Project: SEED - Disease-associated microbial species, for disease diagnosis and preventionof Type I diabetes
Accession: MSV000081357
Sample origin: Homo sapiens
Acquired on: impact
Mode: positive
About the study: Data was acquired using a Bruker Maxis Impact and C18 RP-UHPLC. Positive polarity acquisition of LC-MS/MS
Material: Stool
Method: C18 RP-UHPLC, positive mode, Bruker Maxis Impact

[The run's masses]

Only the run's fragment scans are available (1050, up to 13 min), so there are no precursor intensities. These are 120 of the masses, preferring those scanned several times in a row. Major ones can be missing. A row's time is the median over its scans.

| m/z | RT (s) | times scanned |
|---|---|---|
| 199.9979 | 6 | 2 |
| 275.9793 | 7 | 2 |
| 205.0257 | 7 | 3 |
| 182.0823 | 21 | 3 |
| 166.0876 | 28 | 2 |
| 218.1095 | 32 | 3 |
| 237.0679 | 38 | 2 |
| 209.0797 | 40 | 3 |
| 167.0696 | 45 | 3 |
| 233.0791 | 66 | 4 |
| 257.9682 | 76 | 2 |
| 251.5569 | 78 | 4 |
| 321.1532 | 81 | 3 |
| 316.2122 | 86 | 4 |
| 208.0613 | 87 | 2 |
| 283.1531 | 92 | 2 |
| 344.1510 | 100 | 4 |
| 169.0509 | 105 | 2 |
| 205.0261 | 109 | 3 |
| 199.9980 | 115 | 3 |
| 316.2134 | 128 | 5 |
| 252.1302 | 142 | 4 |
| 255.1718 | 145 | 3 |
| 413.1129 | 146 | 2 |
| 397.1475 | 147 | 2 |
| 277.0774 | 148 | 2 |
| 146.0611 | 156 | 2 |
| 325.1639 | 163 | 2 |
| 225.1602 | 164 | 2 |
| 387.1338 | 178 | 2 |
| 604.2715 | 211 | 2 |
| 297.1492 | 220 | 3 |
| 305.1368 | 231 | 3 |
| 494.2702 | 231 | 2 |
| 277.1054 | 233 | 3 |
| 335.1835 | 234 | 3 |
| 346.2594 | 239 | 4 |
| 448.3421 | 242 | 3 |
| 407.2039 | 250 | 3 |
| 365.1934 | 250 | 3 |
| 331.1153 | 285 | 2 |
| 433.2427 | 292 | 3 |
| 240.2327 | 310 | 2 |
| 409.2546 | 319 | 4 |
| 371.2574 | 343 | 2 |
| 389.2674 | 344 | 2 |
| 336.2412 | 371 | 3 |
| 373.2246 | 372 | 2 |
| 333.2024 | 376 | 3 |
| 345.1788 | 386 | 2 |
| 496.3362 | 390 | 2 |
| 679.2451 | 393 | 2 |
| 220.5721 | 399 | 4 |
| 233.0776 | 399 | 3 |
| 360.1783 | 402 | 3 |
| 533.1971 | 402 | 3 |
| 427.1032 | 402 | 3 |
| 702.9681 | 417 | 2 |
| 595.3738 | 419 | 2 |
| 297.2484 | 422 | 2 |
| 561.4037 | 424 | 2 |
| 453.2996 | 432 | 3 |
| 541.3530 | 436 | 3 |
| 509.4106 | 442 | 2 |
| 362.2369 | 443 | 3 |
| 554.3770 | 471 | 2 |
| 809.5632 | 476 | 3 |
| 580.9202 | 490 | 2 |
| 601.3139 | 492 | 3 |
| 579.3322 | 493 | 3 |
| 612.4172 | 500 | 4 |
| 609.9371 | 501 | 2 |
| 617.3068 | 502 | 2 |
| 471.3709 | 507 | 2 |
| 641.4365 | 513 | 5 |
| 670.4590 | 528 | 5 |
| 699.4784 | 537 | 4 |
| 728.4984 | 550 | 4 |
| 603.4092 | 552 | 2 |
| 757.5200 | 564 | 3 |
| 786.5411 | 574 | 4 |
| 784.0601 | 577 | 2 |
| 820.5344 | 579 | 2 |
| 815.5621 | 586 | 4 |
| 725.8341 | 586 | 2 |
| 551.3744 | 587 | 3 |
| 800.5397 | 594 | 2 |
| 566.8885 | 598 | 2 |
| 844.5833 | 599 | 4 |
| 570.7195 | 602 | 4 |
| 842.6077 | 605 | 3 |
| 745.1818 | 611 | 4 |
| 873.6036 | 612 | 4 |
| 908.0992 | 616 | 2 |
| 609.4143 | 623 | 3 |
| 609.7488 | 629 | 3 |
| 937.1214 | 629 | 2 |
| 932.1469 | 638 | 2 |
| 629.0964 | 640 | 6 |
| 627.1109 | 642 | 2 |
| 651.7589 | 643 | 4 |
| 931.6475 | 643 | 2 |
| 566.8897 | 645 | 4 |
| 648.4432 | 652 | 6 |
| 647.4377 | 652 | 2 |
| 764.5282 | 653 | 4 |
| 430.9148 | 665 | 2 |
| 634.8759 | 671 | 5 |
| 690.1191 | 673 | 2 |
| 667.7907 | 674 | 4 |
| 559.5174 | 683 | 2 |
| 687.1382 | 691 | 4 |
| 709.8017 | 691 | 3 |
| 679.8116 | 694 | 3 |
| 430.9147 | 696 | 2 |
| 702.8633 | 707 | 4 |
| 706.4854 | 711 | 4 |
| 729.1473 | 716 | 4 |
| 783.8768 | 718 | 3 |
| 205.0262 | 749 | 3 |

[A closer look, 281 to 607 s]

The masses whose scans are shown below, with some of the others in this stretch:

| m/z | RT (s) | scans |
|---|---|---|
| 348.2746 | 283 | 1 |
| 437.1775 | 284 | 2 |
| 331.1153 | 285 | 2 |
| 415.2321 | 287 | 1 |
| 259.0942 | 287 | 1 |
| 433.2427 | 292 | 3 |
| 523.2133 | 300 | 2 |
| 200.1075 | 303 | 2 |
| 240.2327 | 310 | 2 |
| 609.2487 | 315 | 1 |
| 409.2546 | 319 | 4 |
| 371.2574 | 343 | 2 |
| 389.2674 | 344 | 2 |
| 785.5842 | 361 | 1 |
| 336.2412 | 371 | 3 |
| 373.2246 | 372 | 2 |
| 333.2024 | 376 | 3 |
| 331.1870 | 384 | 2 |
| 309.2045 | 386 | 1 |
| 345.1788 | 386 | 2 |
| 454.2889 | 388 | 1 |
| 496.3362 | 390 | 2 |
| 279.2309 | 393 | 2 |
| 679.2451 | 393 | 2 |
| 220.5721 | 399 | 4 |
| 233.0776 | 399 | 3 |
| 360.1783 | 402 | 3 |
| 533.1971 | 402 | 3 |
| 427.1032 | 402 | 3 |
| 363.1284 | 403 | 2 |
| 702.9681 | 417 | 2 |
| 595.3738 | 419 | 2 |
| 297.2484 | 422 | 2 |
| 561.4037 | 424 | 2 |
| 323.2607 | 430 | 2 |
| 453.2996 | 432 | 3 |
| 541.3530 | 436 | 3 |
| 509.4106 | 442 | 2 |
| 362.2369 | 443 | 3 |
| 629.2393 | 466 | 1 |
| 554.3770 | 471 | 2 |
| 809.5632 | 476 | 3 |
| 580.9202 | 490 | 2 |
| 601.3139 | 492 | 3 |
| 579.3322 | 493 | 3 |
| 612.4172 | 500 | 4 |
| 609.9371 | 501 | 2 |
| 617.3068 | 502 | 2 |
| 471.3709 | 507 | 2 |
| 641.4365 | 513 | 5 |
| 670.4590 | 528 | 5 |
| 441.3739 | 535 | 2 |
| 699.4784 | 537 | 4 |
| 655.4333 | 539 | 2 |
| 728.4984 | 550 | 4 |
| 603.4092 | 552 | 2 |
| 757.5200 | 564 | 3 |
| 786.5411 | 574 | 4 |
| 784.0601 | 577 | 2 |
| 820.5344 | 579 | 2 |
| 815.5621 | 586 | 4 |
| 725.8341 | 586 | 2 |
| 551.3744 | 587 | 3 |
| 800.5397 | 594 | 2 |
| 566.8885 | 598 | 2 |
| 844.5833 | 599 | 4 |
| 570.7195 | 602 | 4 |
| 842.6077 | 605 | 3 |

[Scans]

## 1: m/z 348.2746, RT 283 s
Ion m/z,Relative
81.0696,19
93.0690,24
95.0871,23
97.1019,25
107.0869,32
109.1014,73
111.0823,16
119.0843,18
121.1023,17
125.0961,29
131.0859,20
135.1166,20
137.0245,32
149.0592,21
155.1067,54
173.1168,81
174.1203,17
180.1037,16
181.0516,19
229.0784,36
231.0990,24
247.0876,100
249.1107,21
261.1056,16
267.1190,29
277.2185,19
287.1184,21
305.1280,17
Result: C18H38NO5+; most likely C18H34O5 as [M+NH4]+. No structure assigned. Estimated probability 0.73.
Fragment ions:
m/z 277.2185 C18H29O2+
m/z 180.1037 C10H14NO2+
m/z 173.1168 C9H17O3+
m/z 155.1067 C9H15O2+
m/z 149.0592 C9H9O2+
m/z 135.1166 C10H15+
m/z 131.0859 C10H11+
m/z 125.0961 C8H13O+
m/z 121.1023 C9H13+
m/z 119.0843 C9H11+
m/z 111.0823 C7H11O+
m/z 109.1014 C8H13+
m/z 107.0869 C8H11+
m/z 97.1019 C7H13+
m/z 95.0871 C7H11+
m/z 93.0690 C7H9+
m/z 81.0696 C6H9+

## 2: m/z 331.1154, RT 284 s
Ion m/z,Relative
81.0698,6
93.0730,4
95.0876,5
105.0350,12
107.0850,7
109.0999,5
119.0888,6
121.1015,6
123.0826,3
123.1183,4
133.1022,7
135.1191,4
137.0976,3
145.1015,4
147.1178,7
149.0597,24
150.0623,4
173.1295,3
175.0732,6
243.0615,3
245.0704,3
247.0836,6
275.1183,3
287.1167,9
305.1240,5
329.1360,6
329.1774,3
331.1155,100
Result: Tentative composition C18H19O6+. A better scan would help confirm this. Estimated probability 0.70.
Fragment ions:
m/z 331.1155 precursor
m/z 149.0597 C9H9O2+
m/z 147.1178 C11H15+
m/z 145.1015 C11H13+
m/z 137.0976 C9H13O+
m/z 133.1022 C10H13+
m/z 123.0826 C8H11O+
m/z 121.1015 C9H13+
m/z 109.0999 C8H13+
m/z 107.0850 C8H11+
m/z 105.0350 C7H5O+
m/z 95.0876 C7H11+
m/z 81.0698 C6H9+

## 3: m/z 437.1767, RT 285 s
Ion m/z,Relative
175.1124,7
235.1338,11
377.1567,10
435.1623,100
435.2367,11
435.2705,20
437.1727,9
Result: Tentative composition C20H30NaO9+.

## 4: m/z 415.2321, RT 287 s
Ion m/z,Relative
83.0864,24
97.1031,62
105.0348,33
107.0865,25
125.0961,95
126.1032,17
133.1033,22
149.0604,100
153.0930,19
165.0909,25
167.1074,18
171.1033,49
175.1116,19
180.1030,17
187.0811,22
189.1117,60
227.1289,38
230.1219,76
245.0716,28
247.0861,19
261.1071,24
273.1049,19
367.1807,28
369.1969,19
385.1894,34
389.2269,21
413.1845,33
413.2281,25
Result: Tentative composition C21H35O8+. A better scan would help confirm this. Estimated probability 0.86.
Fragment ions:
m/z 385.1894 C19H29O8+
m/z 227.1289 C12H19O4+
m/z 189.1117 C9H17O4+
m/z 175.1116 C12H15O+
m/z 171.1033 C9H15O3+
m/z 167.1074 C10H15O2+
m/z 165.0909 C10H13O2+
m/z 153.0930 C9H13O2+
m/z 149.0604 C9H9O2+
m/z 133.1033 C10H13+
m/z 125.0961 C8H13O+
m/z 107.0865 C8H11+
m/z 105.0348 C7H5O+
m/z 97.1031 C7H13+
m/z 83.0864 C6H11+

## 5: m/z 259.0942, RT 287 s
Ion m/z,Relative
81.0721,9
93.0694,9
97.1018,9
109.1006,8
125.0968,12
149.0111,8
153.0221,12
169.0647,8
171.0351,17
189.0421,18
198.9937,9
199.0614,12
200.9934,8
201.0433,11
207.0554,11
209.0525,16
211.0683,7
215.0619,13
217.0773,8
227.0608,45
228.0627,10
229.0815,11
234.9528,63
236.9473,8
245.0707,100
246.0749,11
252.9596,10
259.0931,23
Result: Probably not a sample metabolite as such: iron adduct ion, FeC9H24O3Na+. Estimated probability 0.88.

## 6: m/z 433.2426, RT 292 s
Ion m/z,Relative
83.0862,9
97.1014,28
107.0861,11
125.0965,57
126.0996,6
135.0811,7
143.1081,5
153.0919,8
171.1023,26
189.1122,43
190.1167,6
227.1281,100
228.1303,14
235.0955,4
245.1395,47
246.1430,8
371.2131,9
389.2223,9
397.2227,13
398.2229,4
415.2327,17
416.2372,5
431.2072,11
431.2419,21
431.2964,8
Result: Tentative composition C21H37O9+.
Fragment ions:
m/z 415.2327 C21H35O8+
m/z 397.2227 C21H33O7+
m/z 389.2223 C19H33O8+
m/z 245.1395 C12H21O5+
m/z 235.0955 C13H15O4+
m/z 227.1281 C12H19O4+
m/z 189.1122 C9H17O4+
m/z 171.1023 C9H15O3+
m/z 153.0919 C9H13O2+
m/z 143.1081 C8H15O2+
m/z 135.0811 C9H11O+
m/z 125.0965 C8H13O+
m/z 107.0861 C8H11+
m/z 97.1014 C7H13+
m/z 83.0862 C6H11+

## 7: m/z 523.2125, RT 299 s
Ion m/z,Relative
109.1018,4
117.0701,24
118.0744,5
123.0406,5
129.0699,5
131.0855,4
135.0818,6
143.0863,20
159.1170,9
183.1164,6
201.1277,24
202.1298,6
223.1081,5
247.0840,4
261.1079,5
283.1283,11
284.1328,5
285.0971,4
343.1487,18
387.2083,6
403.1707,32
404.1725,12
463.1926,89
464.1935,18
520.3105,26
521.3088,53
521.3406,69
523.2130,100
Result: C24H36NaO11+; most likely C24H36O11 as [M+Na]+. No structure assigned. A better scan would help confirm this. Estimated probability 0.78.
Fragment ions:
m/z 523.2130 precursor
m/z 463.1926 C22H32NaO9+
m/z 403.1707 C20H28NaO7+
m/z 343.1487 C18H24NaO5+
m/z 283.1283 C16H20NaO3+
m/z 261.1079 C13H18NaO4+
m/z 247.0840 C10H15O7+
m/z 223.1081 C14H16NaO+
m/z 159.1170 C12H15+
m/z 143.0863 C11H11+
m/z 135.0818 C9H11O+
m/z 131.0855 C10H11+
m/z 129.0699 C10H9+
m/z 123.0406 C5H8NaO2+
m/z 117.0701 C9H9+
m/z 109.1018 C8H13+

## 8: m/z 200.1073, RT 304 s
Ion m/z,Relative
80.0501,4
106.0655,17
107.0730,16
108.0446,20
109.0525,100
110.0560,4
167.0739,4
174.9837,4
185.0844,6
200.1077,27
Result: Tentatively 3-(4-methylanilino)phenol, Cc1ccc(Nc2cccc(O)c2)cc1 or a related isomer (C13H13NO, [M+H]+). Estimated probability 0.50. Likely class: Benzene and substituted derivatives.
Fragment ions:
m/z 200.1077 precursor
m/z 108.0446 C6H6NO+
m/z 106.0655 C7H8N+
m/z 80.0501 C5H6N+

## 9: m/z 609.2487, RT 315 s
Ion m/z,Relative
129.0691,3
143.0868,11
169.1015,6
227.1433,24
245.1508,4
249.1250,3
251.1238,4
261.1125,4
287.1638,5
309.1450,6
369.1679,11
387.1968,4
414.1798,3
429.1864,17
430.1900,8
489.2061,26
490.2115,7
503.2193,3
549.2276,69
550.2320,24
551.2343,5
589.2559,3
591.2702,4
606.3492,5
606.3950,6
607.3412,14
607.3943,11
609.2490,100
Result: C28H42NaO13+; most likely C28H42O13 as [M+Na]+. No structure assigned. Estimated probability 0.94.
Fragment ions:
m/z 609.2490 precursor
m/z 549.2276 C26H38NaO11+
m/z 503.2193 C23H35O12+
m/z 489.2061 C24H34NaO9+
m/z 429.1864 C22H30NaO7+
m/z 369.1679 C20H26NaO5+
m/z 309.1450 C18H22NaO3+
m/z 251.1238 C12H20NaO4+
m/z 245.1508 C14H22NaO2+
m/z 169.1015 C13H13+
m/z 143.0868 C11H11+

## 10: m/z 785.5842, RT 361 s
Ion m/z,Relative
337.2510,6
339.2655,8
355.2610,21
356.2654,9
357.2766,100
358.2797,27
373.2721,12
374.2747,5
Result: The ion is C48H81O8+. Estimated probability 1.00. Likely class: Steroids and steroid derivatives.
Fragment ions:
m/z 373.2721 C24H37O3+
m/z 357.2766 C24H37O2+
m/z 355.2610 C24H35O2+
m/z 339.2655 C24H35O+
m/z 337.2510 C24H33O+

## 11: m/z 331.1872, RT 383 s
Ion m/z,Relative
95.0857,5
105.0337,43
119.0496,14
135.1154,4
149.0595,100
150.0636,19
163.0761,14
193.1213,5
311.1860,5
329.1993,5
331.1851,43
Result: Tentatively 2-(2-heptoxyethoxy)ethyl benzoate, CCCCCCCOCCOCCOC(=O)c1ccccc1 (C18H28O4, [M+Na]+). Estimated probability 0.57.
Fragment ions:
m/z 331.1851 precursor
m/z 163.0761 C10H11O2+
m/z 119.0496 C8H7O+
m/z 105.0337 C7H5O+
m/z 95.0857 C7H11+
Possible structures for C18H28O4 [M+Na]+ (probability):
57% 2-(2-heptoxyethoxy)ethyl benzoate, CCCCCCCOCCOCCOC(=O)c1ccccc1
43% other

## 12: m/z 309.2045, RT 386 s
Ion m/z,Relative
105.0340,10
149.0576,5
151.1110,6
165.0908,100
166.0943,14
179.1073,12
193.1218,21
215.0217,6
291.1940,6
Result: Elutes with scan 11, and the two masses fit one molecule, C18H28O4, as [M+Na]+ there and [M+H]+ here. So this ion is probably C18H29O4+.
Fragment ions:
m/z 291.1940 C18H27O3+
m/z 193.1218 C12H17O2+
m/z 179.1073 C11H15O2+
m/z 165.0908 C10H13O2+
m/z 151.1110 C10H15O+
m/z 105.0340 C7H5O+

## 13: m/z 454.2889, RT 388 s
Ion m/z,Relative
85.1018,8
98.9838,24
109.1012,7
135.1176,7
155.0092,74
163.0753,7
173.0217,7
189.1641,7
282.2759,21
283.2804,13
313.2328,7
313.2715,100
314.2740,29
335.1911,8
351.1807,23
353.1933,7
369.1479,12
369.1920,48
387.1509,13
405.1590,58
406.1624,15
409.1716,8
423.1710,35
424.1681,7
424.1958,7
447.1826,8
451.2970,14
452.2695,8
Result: Tentative composition C21H45NO7P+. Estimated probability 0.56. Likely class: Glycerophospholipids.
Fragment ions:
m/z 313.2715 C19H37O3+
m/z 189.1641 C14H21+
m/z 163.0753 C10H11O2+
m/z 155.0092 C3H8O5P+
m/z 135.1176 C10H15+
m/z 109.1012 C8H13+
m/z 98.9838 H4O4P+
m/z 85.1018 C6H13+

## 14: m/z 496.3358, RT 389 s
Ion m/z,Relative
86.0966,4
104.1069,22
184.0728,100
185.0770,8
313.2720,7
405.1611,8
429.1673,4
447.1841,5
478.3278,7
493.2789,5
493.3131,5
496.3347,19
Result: The ion is C24H51NO7P+. Estimated probability 0.99. Likely class: Glycerophospholipids.
Fragment ions:
m/z 478.3278 C24H49NO6P+
m/z 313.2720 C19H37O3+
m/z 184.0728 C5H15NO4P+
m/z 104.1069 C5H14NO+
m/z 86.0966 C5H12N+

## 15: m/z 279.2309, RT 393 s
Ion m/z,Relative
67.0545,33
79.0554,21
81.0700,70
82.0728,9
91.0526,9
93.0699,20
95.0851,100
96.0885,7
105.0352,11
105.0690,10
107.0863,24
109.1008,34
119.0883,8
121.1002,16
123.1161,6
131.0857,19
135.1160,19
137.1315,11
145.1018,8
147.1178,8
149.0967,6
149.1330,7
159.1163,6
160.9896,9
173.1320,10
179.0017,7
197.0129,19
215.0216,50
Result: The ion is C18H31O2+. Estimated probability 1.00.
Fragment ions:
m/z 149.1330 C11H17+
m/z 149.0967 C10H13O+
m/z 147.1178 C11H15+
m/z 145.1018 C11H13+
m/z 137.1315 C10H17+
m/z 135.1160 C10H15+
m/z 131.0857 C10H11+
m/z 123.1161 C9H15+
m/z 121.1002 C9H13+
m/z 109.1008 C8H13+
m/z 107.0863 C8H11+
m/z 105.0690 C8H9+
m/z 105.0352 C7H5O+
m/z 95.0851 C7H11+
m/z 93.0699 C7H9+
m/z 91.0526 C7H7+
m/z 81.0700 C6H9+
m/z 79.0554 C6H7+
m/z 67.0545 C5H7+

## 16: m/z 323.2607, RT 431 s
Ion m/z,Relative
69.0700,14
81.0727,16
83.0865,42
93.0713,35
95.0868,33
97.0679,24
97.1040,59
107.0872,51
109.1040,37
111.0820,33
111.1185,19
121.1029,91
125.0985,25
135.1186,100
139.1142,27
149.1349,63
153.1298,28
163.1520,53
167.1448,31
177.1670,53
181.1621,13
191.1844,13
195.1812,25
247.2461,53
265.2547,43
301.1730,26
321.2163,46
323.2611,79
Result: Tentative composition C20H35O3+. A better scan would help confirm this.

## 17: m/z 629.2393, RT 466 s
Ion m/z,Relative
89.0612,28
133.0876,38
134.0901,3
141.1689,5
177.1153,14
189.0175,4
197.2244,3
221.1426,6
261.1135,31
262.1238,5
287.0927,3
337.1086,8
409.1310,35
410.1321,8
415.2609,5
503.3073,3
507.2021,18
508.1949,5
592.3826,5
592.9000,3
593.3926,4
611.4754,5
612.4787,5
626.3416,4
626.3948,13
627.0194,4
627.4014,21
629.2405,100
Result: Tentatively Diethylene glycol dibenzoate, O=C(OCCOCCOC(=O)c1ccccc1)c1ccccc1 (C18H18O5, [2M+H]+). This ion alone may not settle the call. Estimated probability 0.56.
Fragment ions:
m/z 629.2405 precursor
m/z 507.2021 C29H31O8+
m/z 409.1310 C23H21O7+
m/z 337.1086 C20H17O5+
m/z 287.0927 C16H15O5+
m/z 261.1135 C15H17O4+

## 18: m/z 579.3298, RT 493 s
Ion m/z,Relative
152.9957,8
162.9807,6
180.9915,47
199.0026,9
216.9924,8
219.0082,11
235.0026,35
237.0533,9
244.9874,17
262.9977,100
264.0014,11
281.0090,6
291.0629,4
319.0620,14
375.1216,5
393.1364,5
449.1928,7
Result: Tentative composition C28H52O10P+. This ion alone may not settle the call.

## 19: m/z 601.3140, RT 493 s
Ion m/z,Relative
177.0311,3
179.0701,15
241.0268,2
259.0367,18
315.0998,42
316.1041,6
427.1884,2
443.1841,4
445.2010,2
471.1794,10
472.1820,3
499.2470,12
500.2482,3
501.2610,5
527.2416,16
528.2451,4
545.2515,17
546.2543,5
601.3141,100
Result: C28H51NaO10P+; most likely C28H51O10P as [M+Na]+. No structure assigned. A better scan would help confirm this. Estimated probability 0.75.
Fragment ions:
m/z 601.3141 precursor
m/z 545.2515 C24H43NaO10P+
m/z 527.2416 C24H41NaO9P+
m/z 471.1794 C20H33NaO9P+
m/z 443.1841 C19H33NaO8P+
m/z 427.1884 C19H33NaO7P+

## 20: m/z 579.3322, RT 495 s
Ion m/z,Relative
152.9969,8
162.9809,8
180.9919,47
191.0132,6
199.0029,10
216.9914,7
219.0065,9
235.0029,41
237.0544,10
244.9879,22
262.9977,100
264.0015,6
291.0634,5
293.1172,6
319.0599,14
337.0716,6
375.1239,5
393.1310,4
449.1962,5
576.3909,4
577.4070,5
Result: Appears at about the same time as scan 19, and together they fit one molecule, C28H51O10P, as [M+Na]+ there and [M+H]+ here. That would make the ion C28H52O10P+.

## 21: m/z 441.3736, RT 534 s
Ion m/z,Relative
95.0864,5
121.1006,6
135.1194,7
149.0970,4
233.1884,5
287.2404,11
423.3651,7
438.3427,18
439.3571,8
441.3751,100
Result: Tentative composition C30H49O2+. Estimated probability 0.77.
Fragment ions:
m/z 441.3751 precursor
m/z 423.3651 C30H47O+
m/z 287.2404 C20H31O+
m/z 233.1884 C16H25O+
m/z 149.0970 C10H13O+
m/z 121.1006 C9H13+
m/z 95.0864 C7H11+
Possible structures for C30H48O2 [M+H]+ (probability):
16% Soyaspongenol C, CC1(C)C=CC2(C)CCC3(C)C(=CCC4C5(C)CCC(O)C(C)(CO)C5CCC43C)C2C1
7% C=C(C)C1CCC2(C)C(=O)CC3(C)C(CCC4C5(C)CCC(O)C(C)(C)C5CCC43C)C12
3% C=C(C)C(O)CCC(=C)C1CCC2(C)C1CCC1C3(C)CCC(=O)C(C)(C)C3CCC12C
74% other

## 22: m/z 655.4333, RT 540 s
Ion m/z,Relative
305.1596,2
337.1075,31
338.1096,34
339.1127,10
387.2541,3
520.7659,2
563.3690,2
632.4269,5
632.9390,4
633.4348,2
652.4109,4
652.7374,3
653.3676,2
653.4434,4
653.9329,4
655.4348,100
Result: Tentative composition C36H65KNaO6+. This ion alone may not settle the call.

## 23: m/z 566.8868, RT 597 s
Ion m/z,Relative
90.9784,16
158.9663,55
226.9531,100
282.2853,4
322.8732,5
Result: Reads as salt cluster ion. Estimated probability 0.80.

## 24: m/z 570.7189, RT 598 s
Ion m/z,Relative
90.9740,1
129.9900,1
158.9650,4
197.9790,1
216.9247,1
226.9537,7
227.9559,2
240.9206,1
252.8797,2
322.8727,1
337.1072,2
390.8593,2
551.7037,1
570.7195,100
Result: Reads as inorganic or metal-containing ion. Estimated probability 0.80.

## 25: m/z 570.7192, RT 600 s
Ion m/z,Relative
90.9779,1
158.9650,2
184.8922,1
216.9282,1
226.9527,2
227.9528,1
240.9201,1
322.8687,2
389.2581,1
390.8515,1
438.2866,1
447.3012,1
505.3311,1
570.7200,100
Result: Reads as inorganic or metal-containing ion. A better scan would help confirm this. Estimated probability 0.78.

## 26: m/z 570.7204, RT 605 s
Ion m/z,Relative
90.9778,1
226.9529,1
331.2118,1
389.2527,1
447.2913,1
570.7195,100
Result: Reads as inorganic or metal-containing ion. A better scan would help confirm this. Estimated probability 0.71.

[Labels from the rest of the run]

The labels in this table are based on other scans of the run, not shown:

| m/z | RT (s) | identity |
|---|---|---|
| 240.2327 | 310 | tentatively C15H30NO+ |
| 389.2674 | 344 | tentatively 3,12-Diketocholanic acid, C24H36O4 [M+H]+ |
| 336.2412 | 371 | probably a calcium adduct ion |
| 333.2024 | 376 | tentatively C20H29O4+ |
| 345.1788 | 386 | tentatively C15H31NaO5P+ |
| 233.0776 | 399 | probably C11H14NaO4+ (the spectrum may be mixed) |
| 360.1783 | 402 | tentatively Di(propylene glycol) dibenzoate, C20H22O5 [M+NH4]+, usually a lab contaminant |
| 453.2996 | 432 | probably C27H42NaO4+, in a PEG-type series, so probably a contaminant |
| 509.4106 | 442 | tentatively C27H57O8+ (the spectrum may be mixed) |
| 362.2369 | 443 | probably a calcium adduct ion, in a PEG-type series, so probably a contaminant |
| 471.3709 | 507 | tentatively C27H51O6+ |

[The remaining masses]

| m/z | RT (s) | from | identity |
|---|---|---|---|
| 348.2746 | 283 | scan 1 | probably C18H34O5 [M+NH4]+ |
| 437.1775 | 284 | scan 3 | tentatively C20H30NaO9+ |
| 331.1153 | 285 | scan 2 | tentatively C18H19O6+ |
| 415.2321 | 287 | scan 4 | tentatively C21H35O8+ |
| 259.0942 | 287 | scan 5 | probably an iron adduct ion |
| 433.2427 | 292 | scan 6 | tentatively C21H37O9+ |
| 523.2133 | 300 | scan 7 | probably C24H36O11 [M+Na]+ |
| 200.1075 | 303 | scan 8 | tentatively 3-(4-methylanilino)phenol or an isomer, C13H13NO [M+H]+ |
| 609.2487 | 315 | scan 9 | probably C28H42O13 [M+Na]+ |
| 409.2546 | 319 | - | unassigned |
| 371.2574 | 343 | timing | probably [M+H-H2O]+ of the molecule that gives 389.2674 (tentatively 3,12-Diketocholanic acid) |
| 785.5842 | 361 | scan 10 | C48H81O8+ |
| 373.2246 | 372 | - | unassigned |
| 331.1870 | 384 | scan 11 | tentatively 2-(2-heptoxyethoxy)ethyl benzoate, C18H28O4 [M+Na]+, usually a lab contaminant |
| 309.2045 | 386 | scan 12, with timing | probably [M+H]+ of the molecule that gives 331.1870 (tentatively 2-(2-heptoxyethoxy)ethyl benzoate), usually a lab contaminant |
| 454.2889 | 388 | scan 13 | tentatively C21H45NO7P+ |
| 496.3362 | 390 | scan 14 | C24H51NO7P+ |
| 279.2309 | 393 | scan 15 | C18H31O2+ |
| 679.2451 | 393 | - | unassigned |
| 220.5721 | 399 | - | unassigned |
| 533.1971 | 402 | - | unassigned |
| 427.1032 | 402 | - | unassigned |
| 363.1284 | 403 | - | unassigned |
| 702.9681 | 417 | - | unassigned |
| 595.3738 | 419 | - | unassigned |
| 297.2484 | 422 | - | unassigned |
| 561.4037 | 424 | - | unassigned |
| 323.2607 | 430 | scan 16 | tentatively C20H35O3+ |
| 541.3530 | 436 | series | probably a PEG-type polymer or detergent, in a series 44.026 Da apart in neutral mass |
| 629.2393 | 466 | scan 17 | tentatively Diethylene glycol dibenzoate, C18H18O5 [2M+H]+, usually a lab contaminant |
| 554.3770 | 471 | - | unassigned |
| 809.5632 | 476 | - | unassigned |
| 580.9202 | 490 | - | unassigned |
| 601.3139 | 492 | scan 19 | probably C28H51O10P [M+Na]+ |
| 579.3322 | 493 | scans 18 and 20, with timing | probably [M+H]+ of the molecule that gives 601.3139 (C28H51O10P) |
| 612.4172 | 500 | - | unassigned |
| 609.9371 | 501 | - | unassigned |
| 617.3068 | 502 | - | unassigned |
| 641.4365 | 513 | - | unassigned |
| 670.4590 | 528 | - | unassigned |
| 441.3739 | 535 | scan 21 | tentatively C30H49O2+ |
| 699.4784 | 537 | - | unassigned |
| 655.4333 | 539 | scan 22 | tentatively C36H65KNaO6+ |
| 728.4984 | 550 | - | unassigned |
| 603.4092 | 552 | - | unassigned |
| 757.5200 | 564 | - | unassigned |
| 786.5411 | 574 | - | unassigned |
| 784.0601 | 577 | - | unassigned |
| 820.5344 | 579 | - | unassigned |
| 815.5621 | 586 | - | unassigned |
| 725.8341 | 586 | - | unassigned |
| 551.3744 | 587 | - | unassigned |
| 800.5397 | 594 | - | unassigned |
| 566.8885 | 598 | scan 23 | probably a salt cluster ion |
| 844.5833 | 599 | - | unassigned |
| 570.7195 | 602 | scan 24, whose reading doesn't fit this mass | unassigned |
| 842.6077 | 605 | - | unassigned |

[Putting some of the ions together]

- At 344 s, 2 masses probably come from one molecule, tentatively 3,12-Diketocholanic acid (C24H36O4): 389.2674 [M+H]+ and 371.2574 [M+H-H2O]+.
- At 384 s, 2 masses probably come from one molecule, tentatively 2-(2-heptoxyethoxy)ethyl benzoate (C18H28O4), usually a lab contaminant: 331.1870 [M+Na]+ and 309.2045 [M+H]+.
- At 492 s, 2 masses probably come from one molecule, C28H51O10P: 601.3139 [M+Na]+ and 579.3322 [M+H]+.